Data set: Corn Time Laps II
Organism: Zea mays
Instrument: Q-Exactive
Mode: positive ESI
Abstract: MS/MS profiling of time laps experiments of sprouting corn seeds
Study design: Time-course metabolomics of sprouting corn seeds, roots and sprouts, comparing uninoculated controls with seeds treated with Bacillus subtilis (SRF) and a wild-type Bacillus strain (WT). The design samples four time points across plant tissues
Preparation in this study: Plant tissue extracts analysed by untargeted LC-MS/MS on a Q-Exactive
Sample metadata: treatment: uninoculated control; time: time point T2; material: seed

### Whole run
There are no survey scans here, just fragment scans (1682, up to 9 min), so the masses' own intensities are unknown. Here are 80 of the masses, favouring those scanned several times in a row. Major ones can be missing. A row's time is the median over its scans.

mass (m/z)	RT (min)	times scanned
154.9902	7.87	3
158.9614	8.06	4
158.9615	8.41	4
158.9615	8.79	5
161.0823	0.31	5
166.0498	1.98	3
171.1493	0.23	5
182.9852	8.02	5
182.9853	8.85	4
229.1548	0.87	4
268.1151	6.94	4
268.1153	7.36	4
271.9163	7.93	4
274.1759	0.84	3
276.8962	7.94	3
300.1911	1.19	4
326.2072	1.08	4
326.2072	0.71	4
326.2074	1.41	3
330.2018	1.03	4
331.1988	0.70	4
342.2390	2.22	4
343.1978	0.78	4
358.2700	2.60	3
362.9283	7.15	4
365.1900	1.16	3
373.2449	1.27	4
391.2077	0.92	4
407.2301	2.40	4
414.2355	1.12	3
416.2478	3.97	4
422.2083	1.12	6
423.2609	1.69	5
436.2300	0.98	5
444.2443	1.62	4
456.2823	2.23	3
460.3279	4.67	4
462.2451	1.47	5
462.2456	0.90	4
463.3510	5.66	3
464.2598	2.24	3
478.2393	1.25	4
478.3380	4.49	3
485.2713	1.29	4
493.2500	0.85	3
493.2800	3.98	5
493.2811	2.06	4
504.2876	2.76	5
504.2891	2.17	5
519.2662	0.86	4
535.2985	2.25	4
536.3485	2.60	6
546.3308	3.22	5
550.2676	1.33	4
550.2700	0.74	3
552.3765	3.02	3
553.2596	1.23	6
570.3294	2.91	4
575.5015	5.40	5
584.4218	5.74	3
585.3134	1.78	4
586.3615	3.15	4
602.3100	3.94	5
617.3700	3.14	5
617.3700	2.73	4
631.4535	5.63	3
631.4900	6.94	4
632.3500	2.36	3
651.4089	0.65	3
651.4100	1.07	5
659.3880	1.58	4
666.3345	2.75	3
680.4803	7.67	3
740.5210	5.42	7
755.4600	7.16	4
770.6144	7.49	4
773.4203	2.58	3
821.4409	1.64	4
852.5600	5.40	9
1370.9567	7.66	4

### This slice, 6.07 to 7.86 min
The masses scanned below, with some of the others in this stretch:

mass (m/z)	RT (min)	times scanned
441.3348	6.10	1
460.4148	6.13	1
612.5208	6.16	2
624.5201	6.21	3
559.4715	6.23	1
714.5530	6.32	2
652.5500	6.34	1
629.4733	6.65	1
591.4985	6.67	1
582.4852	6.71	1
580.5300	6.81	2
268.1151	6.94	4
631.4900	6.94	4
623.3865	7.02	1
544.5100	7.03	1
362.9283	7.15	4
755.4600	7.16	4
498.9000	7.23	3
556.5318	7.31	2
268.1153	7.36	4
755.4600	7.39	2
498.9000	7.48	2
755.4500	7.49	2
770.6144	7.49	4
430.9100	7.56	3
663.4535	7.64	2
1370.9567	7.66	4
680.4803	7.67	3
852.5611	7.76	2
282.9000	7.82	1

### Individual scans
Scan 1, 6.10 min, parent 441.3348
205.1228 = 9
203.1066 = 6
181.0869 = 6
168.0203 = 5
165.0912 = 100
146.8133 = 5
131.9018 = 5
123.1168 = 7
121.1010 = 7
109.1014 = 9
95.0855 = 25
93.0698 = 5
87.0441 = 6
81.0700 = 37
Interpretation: Ion formula C29H45O3+; adduct and structure open. (p = 1.00). Likely class: Prenol lipids.
Ranked candidates for C29H44O3 [M+H]+:
  13'-hydroxy-alpha-tocotrienol, CC(=CCCC(C)=CCCC(C)=CCCC1(C)CCc2c(C)c(O)c(C)c(C)c2O1)CO (23%)
  CC(C)=CCC(=O)C(C)CCCC(C)=CCCC1(C)CCc2c(C)c(O)c(C)c(C)c2O1 (in silico) (9%)
  CC(C)=CCCC(C)=CCCC(C)=CCCC1(C)CCc2c(C)c(OO)c(C)c(C)c2O1 (4%)
  CC(=CCCC(C)=CCCC(C)CCc1c(C)c(O)c(C)c(C)c1O)CCC=C1COC1 (3%)
  not listed (61%)
Assigned peaks:
  81.0700: C6H9+
  87.0441: C4H7O2+
  93.0698: C7H9+
  95.0855: C7H11+
  109.1014: C8H13+
  121.1010: C9H13+
  123.1168: C9H15+
  165.0912: C10H13O2+
  181.0869: C10H13O3+
  203.1066: C13H15O2+
  205.1228: C13H17O2+

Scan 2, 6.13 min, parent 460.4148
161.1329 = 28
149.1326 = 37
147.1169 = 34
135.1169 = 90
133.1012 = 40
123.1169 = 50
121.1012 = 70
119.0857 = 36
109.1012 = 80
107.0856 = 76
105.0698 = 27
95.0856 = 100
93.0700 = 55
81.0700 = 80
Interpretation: Likely formula C30H50O2 ([M+NH4]+, ion C30H54NO2+). (p = 0.95). Likely class: Prenol lipids.
Ranked candidates for C30H50O2 [M+NH4]+:
  diepoxysqualene, CC(=CCCC=C(C)CCC=C(C)CCC1OC1(C)C)CCC=C(C)CCC1OC1(C)C (20%)
  CC(=CCCC=C(C)CCC1OC1(C)C)CCC=C(C)CCC=C(C)CCC1OC1(C)C (3%)
  not listed (77%)
Assigned peaks:
  81.0700: C6H9+
  93.0700: C7H9+
  95.0856: C7H11+
  105.0698: C8H9+
  107.0856: C8H11+
  109.1012: C8H13+
  119.0857: C9H11+
  121.1012: C9H13+
  123.1169: C9H15+
  133.1012: C10H13+
  135.1169: C10H15+
  147.1169: C11H15+
  149.1326: C11H17+
  161.1329: C12H17+

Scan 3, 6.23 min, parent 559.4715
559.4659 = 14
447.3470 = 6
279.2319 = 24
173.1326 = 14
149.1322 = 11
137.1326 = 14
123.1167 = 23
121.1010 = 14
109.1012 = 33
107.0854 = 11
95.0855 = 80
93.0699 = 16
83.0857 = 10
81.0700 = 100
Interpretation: Ion formula C36H63O4+; adduct and structure open. (p = 0.98). Likely class: Fatty Acyls.
Assigned peaks:
  81.0700: C6H9+
  83.0857: C6H11+
  93.0699: C7H9+
  95.0855: C7H11+
  107.0854: C8H11+
  109.1012: C8H13+
  121.1010: C9H13+
  123.1167: C9H15+
  137.1326: C10H17+
  149.1322: C11H17+
  173.1326: C13H17+
  279.2319: C18H31O2+
  447.3470: C28H47O4+
  559.4659: precursor

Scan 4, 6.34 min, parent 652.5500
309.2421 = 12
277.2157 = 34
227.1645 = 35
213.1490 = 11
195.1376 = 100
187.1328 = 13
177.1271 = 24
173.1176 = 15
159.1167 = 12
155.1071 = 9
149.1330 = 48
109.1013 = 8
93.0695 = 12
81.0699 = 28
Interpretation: Ranked ion formulas (unconfirmed): C39H74NO6+ 0.71. Top candidate: [M+NH4]+ of C39H70O6. Assuming C39H74NO6+: assigned ions: 309.2421 C19H33O3+, 277.2157 C18H29O2+, 227.1645 C13H23O3+, 213.1490 C12H21O3+, 195.1376 C12H19O2+, 187.1328 C10H19O3+, 177.1271 C12H17O+, 173.1176 C9H17O3+, 159.1167 C12H15+, 155.1071 C9H15O2+, 149.1330 C11H17+, 109.1013 C8H13+, 93.0695 C7H9+, 81.0699 C6H9+.

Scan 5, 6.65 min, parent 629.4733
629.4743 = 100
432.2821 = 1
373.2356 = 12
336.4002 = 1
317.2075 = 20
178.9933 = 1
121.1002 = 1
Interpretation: Tentative composition C37H66NaO6+.
Assigned peaks:
  121.1002: C9H13+
  317.2075: C18H30NaO3+
  373.2356: C21H34NaO4+
  629.4743: precursor

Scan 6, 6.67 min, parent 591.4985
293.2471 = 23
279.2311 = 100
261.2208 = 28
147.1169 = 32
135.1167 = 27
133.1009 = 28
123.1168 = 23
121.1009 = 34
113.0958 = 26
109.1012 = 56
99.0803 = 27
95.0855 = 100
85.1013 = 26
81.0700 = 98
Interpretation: Tentative composition C37H67O5+. (p = 0.80).
Assigned peaks:
  81.0700: C6H9+
  85.1013: C6H13+
  95.0855: C7H11+
  99.0803: C6H11O+
  109.1012: C8H13+
  113.0958: C7H13O+
  121.1009: C9H13+
  123.1168: C9H15+
  133.1009: C10H13+
  135.1167: C10H15+
  147.1169: C11H15+
  261.2208: C18H29O+
  279.2311: C18H31O2+
  293.2471: C19H33O2+

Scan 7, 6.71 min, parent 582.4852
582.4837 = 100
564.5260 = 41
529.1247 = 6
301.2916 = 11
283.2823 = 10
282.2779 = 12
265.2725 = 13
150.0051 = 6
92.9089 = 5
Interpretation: Ion formula C36H65NNaO3+; adduct and structure open. This ion alone may not settle the call.

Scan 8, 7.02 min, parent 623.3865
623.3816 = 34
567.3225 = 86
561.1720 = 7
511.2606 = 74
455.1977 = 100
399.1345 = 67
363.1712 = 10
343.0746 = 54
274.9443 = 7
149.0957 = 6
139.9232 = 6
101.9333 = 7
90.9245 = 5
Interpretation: Mass differences fit C4H8 to 567.3225. Ranked ion formulas (unconfirmed): C38H56O5P+ 0.10.

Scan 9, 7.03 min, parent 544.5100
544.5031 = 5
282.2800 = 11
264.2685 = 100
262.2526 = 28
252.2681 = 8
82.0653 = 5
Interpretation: Lipid: Cer 18:1;O2/18:2 (C36H67NO3, [M+H-H2O]+). Double-bond positions are not determined.
Assigned peaks:
  82.0653: C5H8N+
  252.2681: C17H34N+
  262.2526: C18H32N+
  264.2685: C18H34N+
  282.2800: C18H36NO+
  544.5031: precursor

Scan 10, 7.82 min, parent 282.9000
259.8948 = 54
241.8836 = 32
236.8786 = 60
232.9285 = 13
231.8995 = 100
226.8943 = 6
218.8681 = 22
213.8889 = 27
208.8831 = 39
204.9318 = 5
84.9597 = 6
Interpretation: Reads as inorganic or metal-containing ion. (p = 0.80)

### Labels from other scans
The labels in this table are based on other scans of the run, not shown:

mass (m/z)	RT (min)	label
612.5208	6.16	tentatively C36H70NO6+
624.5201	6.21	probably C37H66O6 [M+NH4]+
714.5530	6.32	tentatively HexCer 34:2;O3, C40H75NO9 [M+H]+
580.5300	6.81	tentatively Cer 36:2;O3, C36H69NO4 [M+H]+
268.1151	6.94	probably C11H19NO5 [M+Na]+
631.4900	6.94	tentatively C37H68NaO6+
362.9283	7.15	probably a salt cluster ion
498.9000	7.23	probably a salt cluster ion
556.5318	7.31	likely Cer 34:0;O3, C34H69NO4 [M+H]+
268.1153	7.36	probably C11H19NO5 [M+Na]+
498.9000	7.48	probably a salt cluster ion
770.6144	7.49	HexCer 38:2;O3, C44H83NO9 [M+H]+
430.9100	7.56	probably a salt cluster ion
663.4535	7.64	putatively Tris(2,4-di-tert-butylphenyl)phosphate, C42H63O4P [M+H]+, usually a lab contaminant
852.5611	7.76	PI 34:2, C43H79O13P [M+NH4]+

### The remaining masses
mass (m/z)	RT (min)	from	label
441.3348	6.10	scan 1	C29H45O3+
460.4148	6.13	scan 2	probably C30H50O2 [M+NH4]+
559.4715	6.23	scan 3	C36H63O4+
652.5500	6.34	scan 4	no label
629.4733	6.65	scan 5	tentatively C37H66NaO6+
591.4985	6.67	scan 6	tentatively C37H67O5+
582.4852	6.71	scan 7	probably C36H65NNaO3+
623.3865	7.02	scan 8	no label
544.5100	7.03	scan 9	Cer 18:1;O2/18:2, C36H67NO3 [M+H-H2O]+
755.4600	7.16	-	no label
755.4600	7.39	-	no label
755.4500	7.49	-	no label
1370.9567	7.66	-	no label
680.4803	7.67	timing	probably [M+NH4]+ of the molecule that gives 663.4535 (putatively Tris(2,4-di-tert-butylphenyl)phosphate), usually a lab contaminant
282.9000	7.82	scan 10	probably an inorganic or metal-containing ion

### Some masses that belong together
- At 7.64 min, 2 masses probably come from one molecule, putatively Tris(2,4-di-tert-butylphenyl)phosphate (C42H63O4P), usually a lab contaminant: 663.4535 [M+H]+ and 680.4803 [M+NH4]+.